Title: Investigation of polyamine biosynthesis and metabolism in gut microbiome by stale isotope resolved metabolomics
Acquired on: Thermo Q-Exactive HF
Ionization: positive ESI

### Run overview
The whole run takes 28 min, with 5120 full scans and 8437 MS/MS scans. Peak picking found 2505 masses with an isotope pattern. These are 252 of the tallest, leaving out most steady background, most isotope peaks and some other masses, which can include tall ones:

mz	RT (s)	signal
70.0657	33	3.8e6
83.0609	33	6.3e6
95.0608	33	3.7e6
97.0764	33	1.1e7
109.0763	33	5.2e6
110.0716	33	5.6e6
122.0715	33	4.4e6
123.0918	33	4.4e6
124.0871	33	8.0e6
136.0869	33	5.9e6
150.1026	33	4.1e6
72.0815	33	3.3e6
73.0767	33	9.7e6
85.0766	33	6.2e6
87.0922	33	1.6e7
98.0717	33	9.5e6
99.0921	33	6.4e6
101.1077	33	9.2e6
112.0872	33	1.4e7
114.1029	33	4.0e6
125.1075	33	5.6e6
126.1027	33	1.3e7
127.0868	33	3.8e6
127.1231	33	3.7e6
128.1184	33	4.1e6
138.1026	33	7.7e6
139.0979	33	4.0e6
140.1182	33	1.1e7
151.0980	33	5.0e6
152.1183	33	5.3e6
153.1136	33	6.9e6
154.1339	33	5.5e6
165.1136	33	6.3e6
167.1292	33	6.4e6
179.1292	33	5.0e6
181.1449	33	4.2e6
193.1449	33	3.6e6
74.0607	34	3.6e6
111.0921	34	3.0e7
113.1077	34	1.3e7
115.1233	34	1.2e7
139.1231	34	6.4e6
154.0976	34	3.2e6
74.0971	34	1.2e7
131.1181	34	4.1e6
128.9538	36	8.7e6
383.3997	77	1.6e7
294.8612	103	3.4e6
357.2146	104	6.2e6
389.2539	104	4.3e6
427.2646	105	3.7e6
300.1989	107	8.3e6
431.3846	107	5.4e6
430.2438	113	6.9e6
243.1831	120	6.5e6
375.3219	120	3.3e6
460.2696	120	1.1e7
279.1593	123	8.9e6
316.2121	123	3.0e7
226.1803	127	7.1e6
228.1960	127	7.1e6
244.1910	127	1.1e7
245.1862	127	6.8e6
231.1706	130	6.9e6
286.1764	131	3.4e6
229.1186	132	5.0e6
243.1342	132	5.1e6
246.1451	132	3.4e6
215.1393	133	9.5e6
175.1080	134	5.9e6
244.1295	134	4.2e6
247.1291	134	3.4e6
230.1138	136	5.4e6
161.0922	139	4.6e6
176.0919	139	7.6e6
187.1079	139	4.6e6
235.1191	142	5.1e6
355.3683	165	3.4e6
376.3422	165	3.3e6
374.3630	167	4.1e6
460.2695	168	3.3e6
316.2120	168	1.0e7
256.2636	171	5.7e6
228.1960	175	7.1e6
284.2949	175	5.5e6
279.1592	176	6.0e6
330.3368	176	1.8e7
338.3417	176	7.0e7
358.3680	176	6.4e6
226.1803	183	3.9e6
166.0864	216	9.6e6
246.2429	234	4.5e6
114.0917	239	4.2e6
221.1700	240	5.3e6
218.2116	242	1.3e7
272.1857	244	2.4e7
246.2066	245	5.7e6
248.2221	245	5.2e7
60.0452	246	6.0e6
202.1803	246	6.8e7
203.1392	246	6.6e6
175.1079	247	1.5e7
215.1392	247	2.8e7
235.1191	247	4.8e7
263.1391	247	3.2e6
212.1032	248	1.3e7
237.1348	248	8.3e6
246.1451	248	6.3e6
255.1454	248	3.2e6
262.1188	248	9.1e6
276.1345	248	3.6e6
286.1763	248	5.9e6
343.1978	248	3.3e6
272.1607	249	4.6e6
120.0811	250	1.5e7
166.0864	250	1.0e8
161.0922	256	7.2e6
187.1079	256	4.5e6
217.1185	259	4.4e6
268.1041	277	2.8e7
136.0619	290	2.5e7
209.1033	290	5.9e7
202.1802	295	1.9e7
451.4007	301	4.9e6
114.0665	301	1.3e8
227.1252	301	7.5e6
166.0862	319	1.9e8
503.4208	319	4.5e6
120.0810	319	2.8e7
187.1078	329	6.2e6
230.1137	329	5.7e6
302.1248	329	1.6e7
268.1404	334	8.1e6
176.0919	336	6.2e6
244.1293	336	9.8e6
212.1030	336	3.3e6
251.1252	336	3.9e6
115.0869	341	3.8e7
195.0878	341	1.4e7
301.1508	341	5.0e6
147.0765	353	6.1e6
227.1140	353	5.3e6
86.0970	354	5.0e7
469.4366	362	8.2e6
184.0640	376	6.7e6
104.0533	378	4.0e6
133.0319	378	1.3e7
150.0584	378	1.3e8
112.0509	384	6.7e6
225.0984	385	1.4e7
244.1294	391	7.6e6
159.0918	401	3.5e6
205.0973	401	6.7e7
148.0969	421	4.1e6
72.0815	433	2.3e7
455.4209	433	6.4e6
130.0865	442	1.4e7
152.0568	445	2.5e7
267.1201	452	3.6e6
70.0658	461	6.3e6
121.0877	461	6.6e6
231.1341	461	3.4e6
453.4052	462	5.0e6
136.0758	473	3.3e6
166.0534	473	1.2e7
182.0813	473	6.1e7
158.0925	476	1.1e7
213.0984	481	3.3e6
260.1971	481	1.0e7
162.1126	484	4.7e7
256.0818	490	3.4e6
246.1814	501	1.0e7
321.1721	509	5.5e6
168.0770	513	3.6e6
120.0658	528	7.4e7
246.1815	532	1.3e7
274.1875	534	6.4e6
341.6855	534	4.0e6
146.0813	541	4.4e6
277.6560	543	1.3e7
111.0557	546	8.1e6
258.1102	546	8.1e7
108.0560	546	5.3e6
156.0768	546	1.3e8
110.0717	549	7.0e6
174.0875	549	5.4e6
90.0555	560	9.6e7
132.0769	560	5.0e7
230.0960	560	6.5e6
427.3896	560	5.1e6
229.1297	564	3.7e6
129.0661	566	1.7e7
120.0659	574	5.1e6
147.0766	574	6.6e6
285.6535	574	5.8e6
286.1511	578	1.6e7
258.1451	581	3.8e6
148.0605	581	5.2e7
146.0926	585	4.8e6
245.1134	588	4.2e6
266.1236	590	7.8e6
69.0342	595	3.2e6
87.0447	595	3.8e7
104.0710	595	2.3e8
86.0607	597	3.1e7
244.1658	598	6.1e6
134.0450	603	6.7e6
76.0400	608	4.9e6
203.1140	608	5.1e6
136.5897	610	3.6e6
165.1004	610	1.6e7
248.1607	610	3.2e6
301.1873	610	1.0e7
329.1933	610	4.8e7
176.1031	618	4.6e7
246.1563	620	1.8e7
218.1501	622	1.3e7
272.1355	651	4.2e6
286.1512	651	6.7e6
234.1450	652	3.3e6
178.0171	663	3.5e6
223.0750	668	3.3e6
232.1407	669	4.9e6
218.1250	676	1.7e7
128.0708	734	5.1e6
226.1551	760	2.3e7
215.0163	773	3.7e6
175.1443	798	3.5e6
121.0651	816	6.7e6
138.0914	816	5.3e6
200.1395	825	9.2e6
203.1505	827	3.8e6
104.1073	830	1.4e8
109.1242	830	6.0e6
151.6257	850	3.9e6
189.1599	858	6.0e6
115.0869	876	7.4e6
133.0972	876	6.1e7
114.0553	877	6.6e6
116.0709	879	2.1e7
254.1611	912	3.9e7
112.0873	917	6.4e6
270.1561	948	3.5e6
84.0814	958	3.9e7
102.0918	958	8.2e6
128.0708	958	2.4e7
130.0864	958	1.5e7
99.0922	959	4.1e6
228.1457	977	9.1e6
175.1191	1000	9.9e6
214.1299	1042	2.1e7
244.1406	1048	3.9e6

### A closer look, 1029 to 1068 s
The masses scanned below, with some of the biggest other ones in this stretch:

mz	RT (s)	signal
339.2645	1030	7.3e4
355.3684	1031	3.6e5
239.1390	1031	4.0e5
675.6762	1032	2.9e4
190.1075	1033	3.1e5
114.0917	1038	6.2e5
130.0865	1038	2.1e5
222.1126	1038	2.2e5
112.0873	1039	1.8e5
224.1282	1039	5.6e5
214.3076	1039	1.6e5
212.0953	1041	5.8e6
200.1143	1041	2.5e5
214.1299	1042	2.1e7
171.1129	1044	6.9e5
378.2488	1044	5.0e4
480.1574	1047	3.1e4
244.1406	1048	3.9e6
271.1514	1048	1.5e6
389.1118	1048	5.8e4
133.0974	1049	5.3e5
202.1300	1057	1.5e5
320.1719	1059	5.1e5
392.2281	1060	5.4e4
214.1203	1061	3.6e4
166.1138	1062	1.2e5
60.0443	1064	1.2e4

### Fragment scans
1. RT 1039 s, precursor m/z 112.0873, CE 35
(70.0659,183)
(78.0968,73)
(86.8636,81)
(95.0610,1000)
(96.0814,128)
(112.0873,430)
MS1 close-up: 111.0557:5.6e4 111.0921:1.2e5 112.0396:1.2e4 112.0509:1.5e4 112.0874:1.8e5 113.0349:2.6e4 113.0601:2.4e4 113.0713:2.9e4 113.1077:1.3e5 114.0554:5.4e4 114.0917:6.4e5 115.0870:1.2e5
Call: C5H10N3+; most likely C5H9N3 as [M+H]+. No structure assigned. Confidence 0.98.
Possible structures for C5H9N3 [M+H]+ (probability):
Histamine, NCCc1c[nH]cn1, p=42%
other, p=58%
Fragment ions:
m/z 70.0659 C4H8N+ (CH2N2 lost)
m/z 95.0610 C5H7N2+ (NH3 lost)
m/z 112.0873 C5H10N3+ (precursor)

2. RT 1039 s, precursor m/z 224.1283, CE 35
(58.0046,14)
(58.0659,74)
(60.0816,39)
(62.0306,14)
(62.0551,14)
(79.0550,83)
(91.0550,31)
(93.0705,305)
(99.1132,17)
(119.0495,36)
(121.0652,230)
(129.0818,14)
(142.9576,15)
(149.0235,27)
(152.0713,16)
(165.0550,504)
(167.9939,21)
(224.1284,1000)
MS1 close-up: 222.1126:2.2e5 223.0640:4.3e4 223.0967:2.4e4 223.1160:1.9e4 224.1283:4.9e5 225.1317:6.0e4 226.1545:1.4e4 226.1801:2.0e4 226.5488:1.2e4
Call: The ion is C12H18NO3+. Confidence 1.00.
Fragment ions:
m/z 58.0659 C3H8N+ (C9H10O3 lost)
m/z 60.0816 C3H10N+ (C9H8O3 lost)
m/z 79.0550 C6H7+ (C6H11NO3 lost)
m/z 91.0550 C7H7+ (C5H11NO3 lost)
m/z 93.0705 C7H9+ (C5H9NO3 lost)
m/z 119.0495 C8H7O+ (C4H11NO2 lost)
m/z 121.0652 C8H9O+ (C4H9NO2 lost)
m/z 165.0550 C9H9O3+ (C3H9N lost)
m/z 224.1284 C12H18NO3+ (precursor)

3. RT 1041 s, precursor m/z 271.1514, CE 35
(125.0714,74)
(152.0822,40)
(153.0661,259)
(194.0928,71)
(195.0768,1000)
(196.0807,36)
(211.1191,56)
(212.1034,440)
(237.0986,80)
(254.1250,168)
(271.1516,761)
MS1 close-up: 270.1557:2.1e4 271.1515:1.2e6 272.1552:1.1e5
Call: C10H19N6O3+; most likely C10H18N6O3 as [M+H]+. No structure assigned. Confidence 0.96. Likely class: Carboxylic acids and derivatives.
Possible structures for C10H18N6O3 [M+H]+ (probability):
N=C(N)NCCCC1NC(=O)C(CC(N)=O)NC1=O (in silico), p=13%
other, p=87%
Fragment ions:
m/z 125.0714 C6H9N2O+ (C4H10N4O2 lost)
m/z 153.0661 C7H9N2O2+ (C3H10N4O lost)
m/z 194.0928 C9H12N3O2+ (CH7N3O lost)
m/z 211.1191 C9H15N4O2+ (CH4N2O lost)
m/z 212.1034 C9H14N3O3+ (CH5N3 lost)
m/z 254.1250 C10H16N5O3+ (NH3 lost)
m/z 271.1516 C10H19N6O3+ (precursor)

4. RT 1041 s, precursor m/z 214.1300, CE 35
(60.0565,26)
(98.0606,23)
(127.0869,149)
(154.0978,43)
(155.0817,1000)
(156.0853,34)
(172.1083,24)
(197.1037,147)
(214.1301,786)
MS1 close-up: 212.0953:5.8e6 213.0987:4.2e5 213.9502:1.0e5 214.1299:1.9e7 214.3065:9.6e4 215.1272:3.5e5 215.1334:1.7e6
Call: C8H16N5O2+; most likely C8H15N5O2 as [M+H]+. No structure assigned. Confidence 0.97. Likely class: Carboxylic acids and derivatives.
Possible structures for C8H15N5O2 [M+H]+ (probability):
2-[3-[(2S)-3,6-dioxopiperazin-2-yl]propyl]guanidine, NC(N)=NCCCC1NC(=O)CNC1=O, p=46%
other, p=54%
Fragment ions:
m/z 127.0869 C6H11N2O+ (C2H5N3O lost)
m/z 154.0978 C7H12N3O+ (CH4N2O lost)
m/z 155.0817 C7H11N2O2+ (CH5N3 lost)
m/z 197.1037 C8H13N4O2+ (NH3 lost)
m/z 214.1301 C8H16N5O2+ (precursor)

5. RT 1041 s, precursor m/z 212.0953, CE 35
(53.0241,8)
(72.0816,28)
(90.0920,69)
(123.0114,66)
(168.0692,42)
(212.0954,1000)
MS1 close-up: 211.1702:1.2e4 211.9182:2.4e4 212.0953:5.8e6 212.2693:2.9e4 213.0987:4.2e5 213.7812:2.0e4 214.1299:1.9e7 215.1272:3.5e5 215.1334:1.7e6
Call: The ion is C7H18NO4S+. Confidence 1.00. Likely class: Organic sulfonic acids and derivatives.
Fragment ions:
m/z 72.0816 C4H10N+ (C3H8O4S lost)
m/z 90.0920 C4H12NO+ (C3H6O3S lost)
m/z 123.0114 C3H7O3S+ (C4H11NO lost)
m/z 168.0692 C5H14NO3S+ (C2H4O lost)
m/z 212.0954 C7H18NO4S+ (precursor)

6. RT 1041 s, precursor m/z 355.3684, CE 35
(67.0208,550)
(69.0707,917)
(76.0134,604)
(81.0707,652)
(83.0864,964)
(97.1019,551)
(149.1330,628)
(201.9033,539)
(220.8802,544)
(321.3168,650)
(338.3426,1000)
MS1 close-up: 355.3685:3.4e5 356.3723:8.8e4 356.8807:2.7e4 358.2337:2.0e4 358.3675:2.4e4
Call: The ion is C22H47N2O+. Confidence 0.92.
Fragment ions:
m/z 69.0707 C5H9+
m/z 81.0707 C6H9+
m/z 83.0864 C6H11+
m/z 97.1019 C7H13+
m/z 149.1330 C11H17+
m/z 338.3426 C22H44NO+ (NH3 lost)

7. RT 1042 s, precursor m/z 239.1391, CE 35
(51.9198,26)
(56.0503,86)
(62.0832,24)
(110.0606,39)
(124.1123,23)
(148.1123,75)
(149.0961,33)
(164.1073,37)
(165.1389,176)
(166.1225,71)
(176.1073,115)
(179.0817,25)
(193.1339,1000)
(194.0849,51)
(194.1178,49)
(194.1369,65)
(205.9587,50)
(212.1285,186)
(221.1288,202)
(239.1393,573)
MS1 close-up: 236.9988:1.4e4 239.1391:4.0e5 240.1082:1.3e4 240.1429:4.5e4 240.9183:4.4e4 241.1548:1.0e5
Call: The ion is C12H19N2O3+. Confidence 0.98. Likely class: Carboxylic acids and derivatives.
Fragment ions:
m/z 56.0503 C3H6N+ (C9H13NO3 lost)
m/z 148.1123 C10H14N+ (C2H5NO3 lost)
m/z 165.1389 C10H17N2+ (C2H2O3 lost)
m/z 166.1225 C10H16NO+ (C2H3NO2 lost)
m/z 176.1073 C11H14NO+ (CH5NO2 lost)
m/z 193.1339 C11H17N2O+ (CH2O2 lost)
m/z 194.1178 C11H16NO2+ (CH3NO lost)
m/z 212.1285 C11H18NO3+ (HCN lost)
m/z 221.1288 C12H17N2O2+ (H2O lost)
m/z 239.1393 C12H19N2O3+ (precursor)

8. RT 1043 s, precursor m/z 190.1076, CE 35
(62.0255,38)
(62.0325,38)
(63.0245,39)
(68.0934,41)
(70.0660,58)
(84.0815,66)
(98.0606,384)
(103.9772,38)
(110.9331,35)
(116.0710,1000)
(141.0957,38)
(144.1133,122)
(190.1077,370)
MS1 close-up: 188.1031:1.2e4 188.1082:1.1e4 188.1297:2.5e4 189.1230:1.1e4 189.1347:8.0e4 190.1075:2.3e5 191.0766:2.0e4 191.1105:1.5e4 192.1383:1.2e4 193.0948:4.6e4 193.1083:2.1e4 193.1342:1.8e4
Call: The ion is C8H16NO4+. Confidence 1.00. Likely class: Carboxylic acids and derivatives.
Fragment ions:
m/z 70.0660 C4H8N+ (C4H8O4 lost)
m/z 84.0815 C5H10N+ (C3H6O4 lost)
m/z 98.0606 C5H8NO+ (C3H8O3 lost)
m/z 116.0710 C5H10NO2+ (C3H6O2 lost)
m/z 190.1077 C8H16NO4+ (precursor)

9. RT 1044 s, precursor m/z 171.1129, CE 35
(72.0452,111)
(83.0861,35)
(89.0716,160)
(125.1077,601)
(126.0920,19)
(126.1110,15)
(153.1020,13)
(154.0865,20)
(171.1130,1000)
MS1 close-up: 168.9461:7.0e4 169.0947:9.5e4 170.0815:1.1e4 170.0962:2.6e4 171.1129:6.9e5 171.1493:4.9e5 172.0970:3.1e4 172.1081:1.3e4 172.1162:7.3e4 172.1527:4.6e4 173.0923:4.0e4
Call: C8H15N2O2+; most likely C8H14N2O2 as [M+H]+. No structure assigned. Confidence 0.85. Likely class: Carboxylic acids and derivatives.
Fragment ions:
m/z 72.0452 C3H6NO+ (C5H9NO lost)
m/z 83.0861 C6H11+ (C2H4N2O2 lost)
m/z 89.0716 C3H9N2O+ (C5H6O lost)
m/z 125.1077 C7H13N2+ (CH2O2 lost)
m/z 171.1130 C8H15N2O2+ (precursor)

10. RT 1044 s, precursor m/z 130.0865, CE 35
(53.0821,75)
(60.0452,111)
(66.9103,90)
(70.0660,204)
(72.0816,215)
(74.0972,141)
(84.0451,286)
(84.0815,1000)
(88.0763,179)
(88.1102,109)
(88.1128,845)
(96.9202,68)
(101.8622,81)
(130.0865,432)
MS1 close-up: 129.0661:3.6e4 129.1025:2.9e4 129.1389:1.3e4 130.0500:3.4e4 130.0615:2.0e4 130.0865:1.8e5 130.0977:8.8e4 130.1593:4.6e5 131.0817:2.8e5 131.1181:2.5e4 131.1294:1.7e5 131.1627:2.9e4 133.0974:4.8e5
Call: The ion is C6H12NO2+. Confidence 1.00. Likely class: Carboxylic acids and derivatives.
Possible structures for C6H11NO2 [M+H]+ (probability):
Pipecolic acid, O=C(O)C1CCCCN1, p=16%
other, p=84%
Fragment ions:
m/z 60.0452 C2H6NO+ (C4H6O lost)
m/z 70.0660 C4H8N+ (C2H4O2 lost)
m/z 72.0816 C4H10N+ (C2H2O2 lost)
m/z 74.0972 C4H12N+ (C2O2 lost)
m/z 84.0451 C4H6NO+ (C2H6O lost)
m/z 84.0815 C5H10N+ (CH2O2 lost)
m/z 88.0763 C4H10NO+ (C2H2O lost)
m/z 130.0865 C6H12NO2+ (precursor)

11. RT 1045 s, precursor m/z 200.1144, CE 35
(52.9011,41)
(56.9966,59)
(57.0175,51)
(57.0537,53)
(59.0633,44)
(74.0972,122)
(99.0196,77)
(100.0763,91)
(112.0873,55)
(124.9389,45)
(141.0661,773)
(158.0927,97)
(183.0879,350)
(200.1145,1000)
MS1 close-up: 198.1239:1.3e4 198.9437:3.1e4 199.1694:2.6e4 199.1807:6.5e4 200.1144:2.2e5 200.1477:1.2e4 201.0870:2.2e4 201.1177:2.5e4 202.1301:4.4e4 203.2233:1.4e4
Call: C7H14N5O2+; most likely C7H13N5O2 as [M+H]+. No structure assigned. Confidence 0.94.
Possible structures for C7H13N5O2 [M+H]+ (probability):
2-[3-(2,5-dioxoimidazolidin-4-yl)propyl]guanidine, NC(N)=NCCCC1NC(=O)NC1=O, p=34%
2-[(1S)-1-(2,5-dioxoimidazolidin-4-yl)propyl]guanidine, CCC(N=C(N)N)C1NC(=O)NC1=O, p=8%
other, p=58%
Fragment ions:
m/z 56.9966 C2HO2+ (C5H13N5 lost)
m/z 74.0972 C4H12N+ (C3H2N4O2 lost)
m/z 99.0196 C3H3N2O2+ (C4H11N3 lost)
m/z 100.0763 C5H10NO+ (C2H4N4O lost)
m/z 112.0873 C5H10N3+ (C2H4N2O2 lost)
m/z 141.0661 C6H9N2O2+ (CH5N3 lost)
m/z 158.0927 C6H12N3O2+ (CH2N2 lost)
m/z 183.0879 C7H11N4O2+ (NH3 lost)
m/z 200.1145 C7H14N5O2+ (precursor)

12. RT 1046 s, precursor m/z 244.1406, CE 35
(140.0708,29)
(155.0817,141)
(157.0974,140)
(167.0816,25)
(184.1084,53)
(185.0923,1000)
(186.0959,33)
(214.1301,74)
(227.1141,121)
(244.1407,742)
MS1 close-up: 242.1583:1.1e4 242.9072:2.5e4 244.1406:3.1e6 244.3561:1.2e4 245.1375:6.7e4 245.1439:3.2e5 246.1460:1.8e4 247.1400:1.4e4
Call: C9H18N5O3+; most likely C9H17N5O3 as [M+H]+. No structure assigned. Confidence 1.00. Likely class: Carboxylic acids and derivatives.
Possible structures for C9H17N5O3 [M+H]+ (probability):
N=C(N)NCCCC1NC(=O)C(CO)NC1=O (in silico), p=11%
other, p=89%
Fragment ions:
m/z 155.0817 C7H11N2O2+ (C2H7N3O lost)
m/z 157.0974 C7H13N2O2+ (C2H5N3O lost)
m/z 184.1084 C8H14N3O2+ (CH4N2O lost)
m/z 185.0923 C8H13N2O3+ (CH5N3 lost)
m/z 214.1301 C8H16N5O2+ (CH2O lost)
m/z 227.1141 C9H15N4O3+ (NH3 lost)
m/z 244.1407 C9H18N5O3+ (precursor)

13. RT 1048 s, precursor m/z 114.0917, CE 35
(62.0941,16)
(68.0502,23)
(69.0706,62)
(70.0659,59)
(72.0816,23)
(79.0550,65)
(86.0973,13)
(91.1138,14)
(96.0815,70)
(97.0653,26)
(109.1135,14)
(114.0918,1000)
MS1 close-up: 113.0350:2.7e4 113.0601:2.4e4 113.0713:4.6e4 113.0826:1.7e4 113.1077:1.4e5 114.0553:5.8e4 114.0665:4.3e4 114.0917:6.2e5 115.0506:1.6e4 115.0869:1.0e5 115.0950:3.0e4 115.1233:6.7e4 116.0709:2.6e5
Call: The ion is C6H12NO+. Confidence 0.99.
Fragment ions:
m/z 68.0502 C4H6N+ (C2H6O lost)
m/z 69.0706 C5H9+ (CH3NO lost)
m/z 70.0659 C4H8N+ (C2H4O lost)
m/z 72.0816 C4H10N+ (C2H2O lost)
m/z 79.0550 C6H7+ (H2O + NH3 lost)
m/z 86.0973 C5H12N+ (CO lost)
m/z 96.0815 C6H10N+ (H2O lost)
m/z 97.0653 C6H9O+ (NH3 lost)
m/z 114.0918 C6H12NO+ (precursor)

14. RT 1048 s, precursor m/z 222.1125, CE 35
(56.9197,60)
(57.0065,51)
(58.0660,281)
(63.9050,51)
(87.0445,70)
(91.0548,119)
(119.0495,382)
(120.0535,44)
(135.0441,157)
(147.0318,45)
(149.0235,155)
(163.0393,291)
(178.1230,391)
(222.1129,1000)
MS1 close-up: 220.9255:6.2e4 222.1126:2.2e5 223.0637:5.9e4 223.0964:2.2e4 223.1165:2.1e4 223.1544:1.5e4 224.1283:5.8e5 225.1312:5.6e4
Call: The ion is C12H16NO3+. Confidence 1.00.
Possible structures for C12H16NO3 [M]+ (probability):
C[N+](C)(C)CC(=O)c1ccc(C(=O)O)cc1 (in silico), p=9%
C[N+](C)(C)C(C(=O)O)C(=O)c1ccccc1 (in silico), p=7%
other, p=84%
Fragment ions:
m/z 58.0660 C3H8N+ (C9H8O3 lost)
m/z 87.0445 C4H7O2+ (C8H9NO lost)
m/z 91.0548 C7H7+ (C5H9NO3 lost)
m/z 119.0495 C8H7O+ (C4H9NO2 lost)
m/z 135.0441 C8H7O2+ (C4H9NO lost)
m/z 147.0318 C8H5NO2+•
m/z 149.0235 C8H5O3+ (C4H11N lost)
m/z 163.0393 C9H7O3+ (C3H9N lost)
m/z 178.1230 C11H16NO+ (CO2 lost)
m/z 222.1129 C12H16NO3+ (precursor)

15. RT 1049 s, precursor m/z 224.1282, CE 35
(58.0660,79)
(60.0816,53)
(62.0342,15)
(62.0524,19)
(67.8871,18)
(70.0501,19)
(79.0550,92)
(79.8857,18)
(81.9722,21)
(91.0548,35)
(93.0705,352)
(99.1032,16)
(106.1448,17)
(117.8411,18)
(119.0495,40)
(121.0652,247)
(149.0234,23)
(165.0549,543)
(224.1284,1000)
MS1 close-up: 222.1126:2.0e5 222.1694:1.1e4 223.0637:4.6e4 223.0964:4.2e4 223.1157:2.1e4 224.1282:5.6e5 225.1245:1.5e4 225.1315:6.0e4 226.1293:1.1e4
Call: The ion is C12H18NO3+. Confidence 1.00.
Possible structures for C12H18NO3 [M]+ (probability):
tyrosine betaine, C[N+](C)(C)C(Cc1ccc(O)cc1)C(=O)O, p=10%
C[N+](C)(C)CC(OC(=O)O)c1ccccc1 (in silico), p=5%
other, p=85%
Fragment ions:
m/z 58.0660 C3H8N+ (C9H10O3 lost)
m/z 60.0816 C3H10N+ (C9H8O3 lost)
m/z 79.0550 C6H7+ (C6H11NO3 lost)
m/z 91.0548 C7H7+ (C5H11NO3 lost)
m/z 93.0705 C7H9+ (C5H9NO3 lost)
m/z 119.0495 C8H7O+ (C4H11NO2 lost)
m/z 121.0652 C8H9O+ (C4H9NO2 lost)
m/z 165.0549 C9H9O3+ (C3H9N lost)
m/z 224.1284 C12H18NO3+ (precursor)

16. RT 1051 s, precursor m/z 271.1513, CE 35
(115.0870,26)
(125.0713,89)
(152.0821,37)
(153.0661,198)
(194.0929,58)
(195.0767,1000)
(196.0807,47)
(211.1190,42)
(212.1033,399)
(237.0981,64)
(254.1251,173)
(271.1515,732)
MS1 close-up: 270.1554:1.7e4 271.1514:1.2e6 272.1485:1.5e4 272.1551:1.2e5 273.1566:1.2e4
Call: C10H19N6O3+; most likely C10H18N6O3 as [M+H]+. No structure assigned. Confidence 0.96. Likely class: Carboxylic acids and derivatives.
Possible structures for C10H18N6O3 [M+H]+ (probability):
N=C(N)NCCCC1NC(=O)C(CC(N)=O)NC1=O (in silico), p=13%
other, p=87%
Fragment ions:
m/z 125.0713 C6H9N2O+ (C4H10N4O2 lost)
m/z 153.0661 C7H9N2O2+ (C3H10N4O lost)
m/z 194.0929 C9H12N3O2+ (CH7N3O lost)
m/z 211.1190 C9H15N4O2+ (CH4N2O lost)
m/z 212.1033 C9H14N3O3+ (CH5N3 lost)
m/z 254.1251 C10H16N5O3+ (NH3 lost)
m/z 271.1515 C10H19N6O3+ (precursor)

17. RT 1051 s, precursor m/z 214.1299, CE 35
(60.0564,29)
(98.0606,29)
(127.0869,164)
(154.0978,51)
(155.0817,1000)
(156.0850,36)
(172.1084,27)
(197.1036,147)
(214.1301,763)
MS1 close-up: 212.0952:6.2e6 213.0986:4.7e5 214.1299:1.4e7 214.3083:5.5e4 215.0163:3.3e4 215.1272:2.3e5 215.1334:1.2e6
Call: C8H16N5O2+; most likely C8H15N5O2 as [M+H]+. No structure assigned. Confidence 0.98. Likely class: Carboxylic acids and derivatives.
Possible structures for C8H15N5O2 [M+H]+ (probability):
2-[3-[(2S)-3,6-dioxopiperazin-2-yl]propyl]guanidine, NC(N)=NCCCC1NC(=O)CNC1=O, p=46%
other, p=54%
Fragment ions:
m/z 127.0869 C6H11N2O+ (C2H5N3O lost)
m/z 154.0978 C7H12N3O+ (CH4N2O lost)
m/z 155.0817 C7H11N2O2+ (CH5N3 lost)
m/z 197.1036 C8H13N4O2+ (NH3 lost)
m/z 214.1301 C8H16N5O2+ (precursor)

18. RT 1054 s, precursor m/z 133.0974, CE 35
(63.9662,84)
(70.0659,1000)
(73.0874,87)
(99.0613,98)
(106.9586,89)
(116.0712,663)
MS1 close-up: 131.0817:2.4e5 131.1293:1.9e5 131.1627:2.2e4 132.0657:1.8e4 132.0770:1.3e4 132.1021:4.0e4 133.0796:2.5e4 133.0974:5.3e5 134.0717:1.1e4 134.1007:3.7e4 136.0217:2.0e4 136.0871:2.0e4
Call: The ion is C5H13N2O2+. Confidence 1.00.
Fragment ions:
m/z 70.0659 C4H8N+ (CH5NO2 lost)
m/z 116.0712 C5H10NO2+ (NH3 lost)

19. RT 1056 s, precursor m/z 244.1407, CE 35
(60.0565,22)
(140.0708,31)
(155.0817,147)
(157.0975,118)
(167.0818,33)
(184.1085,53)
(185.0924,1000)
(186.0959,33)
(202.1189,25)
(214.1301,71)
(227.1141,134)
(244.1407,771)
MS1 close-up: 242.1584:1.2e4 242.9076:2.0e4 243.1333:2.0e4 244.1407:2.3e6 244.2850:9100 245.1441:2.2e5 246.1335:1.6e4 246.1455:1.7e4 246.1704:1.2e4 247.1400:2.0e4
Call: C9H18N5O3+; most likely C9H17N5O3 as [M+H]+. No structure assigned. Confidence 1.00. Likely class: Carboxylic acids and derivatives.
Possible structures for C9H17N5O3 [M+H]+ (probability):
N=C(N)NCCCC1NC(=O)C(CO)NC1=O (in silico), p=11%
other, p=89%
Fragment ions:
m/z 155.0817 C7H11N2O2+ (C2H7N3O lost)
m/z 157.0975 C7H13N2O2+ (C2H5N3O lost)
m/z 184.1085 C8H14N3O2+ (CH4N2O lost)
m/z 185.0924 C8H13N2O3+ (CH5N3 lost)
m/z 214.1301 C8H16N5O2+ (CH2O lost)
m/z 227.1141 C9H15N4O3+ (NH3 lost)
m/z 244.1407 C9H18N5O3+ (precursor)

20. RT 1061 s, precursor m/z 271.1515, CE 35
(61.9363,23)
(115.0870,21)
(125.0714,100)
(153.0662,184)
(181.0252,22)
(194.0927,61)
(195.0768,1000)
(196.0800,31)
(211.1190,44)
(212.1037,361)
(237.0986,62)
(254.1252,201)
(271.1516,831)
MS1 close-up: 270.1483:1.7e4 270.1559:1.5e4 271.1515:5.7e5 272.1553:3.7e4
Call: C10H19N6O3+; most likely C10H18N6O3 as [M+H]+. No structure assigned. Confidence 0.95. Likely class: Carboxylic acids and derivatives.
Possible structures for C10H18N6O3 [M+H]+ (probability):
N=C(N)NCCCC1NC(=O)C(CC(N)=O)NC1=O (in silico), p=13%
other, p=87%
Fragment ions:
m/z 125.0714 C6H9N2O+ (C4H10N4O2 lost)
m/z 153.0662 C7H9N2O2+ (C3H10N4O lost)
m/z 194.0927 C9H12N3O2+ (CH7N3O lost)
m/z 211.1190 C9H15N4O2+ (CH4N2O lost)
m/z 212.1037 C9H14N3O3+ (CH5N3 lost)
m/z 254.1252 C10H16N5O3+ (NH3 lost)
m/z 271.1516 C10H19N6O3+ (precursor)

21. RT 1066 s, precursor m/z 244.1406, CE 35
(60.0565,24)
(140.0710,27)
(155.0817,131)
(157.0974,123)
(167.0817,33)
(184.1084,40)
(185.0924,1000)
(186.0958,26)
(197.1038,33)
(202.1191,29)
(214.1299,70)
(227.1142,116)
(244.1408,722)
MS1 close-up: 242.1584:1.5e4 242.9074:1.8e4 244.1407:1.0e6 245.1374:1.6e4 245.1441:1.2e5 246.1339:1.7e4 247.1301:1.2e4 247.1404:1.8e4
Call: C9H18N5O3+; most likely C9H17N5O3 as [M+H]+. No structure assigned. Confidence 1.00. Likely class: Carboxylic acids and derivatives.
Possible structures for C9H17N5O3 [M+H]+ (probability):
N=C(N)NCCCC1NC(=O)C(CO)NC1=O (in silico), p=11%
other, p=89%
Fragment ions:
m/z 155.0817 C7H11N2O2+ (C2H7N3O lost)
m/z 157.0974 C7H13N2O2+ (C2H5N3O lost)
m/z 185.0924 C8H13N2O3+ (CH5N3 lost)
m/z 214.1299 C8H16N5O2+ (CH2O lost)
m/z 227.1142 C9H15N4O3+ (NH3 lost)
m/z 244.1408 C9H18N5O3+ (precursor)

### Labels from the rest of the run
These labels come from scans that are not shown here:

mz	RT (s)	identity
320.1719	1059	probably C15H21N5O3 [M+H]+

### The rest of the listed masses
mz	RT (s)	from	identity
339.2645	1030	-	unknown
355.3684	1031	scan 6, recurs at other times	C22H47N2O+ (perhaps background, or a peak's tail)
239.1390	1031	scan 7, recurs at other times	C12H19N2O3+ (perhaps background, or a peak's tail)
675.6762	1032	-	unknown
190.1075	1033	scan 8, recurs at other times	C8H16NO4+ (perhaps background, or a peak's tail)
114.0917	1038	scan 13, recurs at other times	C6H12NO+ (perhaps background, or a peak's tail)
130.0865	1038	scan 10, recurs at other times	C6H12NO2+ (perhaps background, or a peak's tail)
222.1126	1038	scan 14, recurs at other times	C12H16NO3+ (perhaps background, or a peak's tail)
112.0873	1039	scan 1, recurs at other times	probably C5H9N3 [M+H]+ (perhaps background, or a peak's tail)
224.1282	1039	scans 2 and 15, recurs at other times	C12H18NO3+ (perhaps background, or a peak's tail)
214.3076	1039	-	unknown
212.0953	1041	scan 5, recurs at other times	C7H18NO4S+ (perhaps background, or a peak's tail)
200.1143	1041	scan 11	probably C7H13N5O2 [M+H]+
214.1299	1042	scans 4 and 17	probably C8H15N5O2 [M+H]+
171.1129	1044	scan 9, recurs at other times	probably C8H14N2O2 [M+H]+ (perhaps background, or a peak's tail)
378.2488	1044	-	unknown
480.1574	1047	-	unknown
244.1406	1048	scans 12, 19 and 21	probably C9H17N5O3 [M+H]+
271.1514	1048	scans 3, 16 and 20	probably C10H18N6O3 [M+H]+
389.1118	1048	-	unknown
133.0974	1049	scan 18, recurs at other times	C5H13N2O2+ (perhaps background, or a peak's tail)
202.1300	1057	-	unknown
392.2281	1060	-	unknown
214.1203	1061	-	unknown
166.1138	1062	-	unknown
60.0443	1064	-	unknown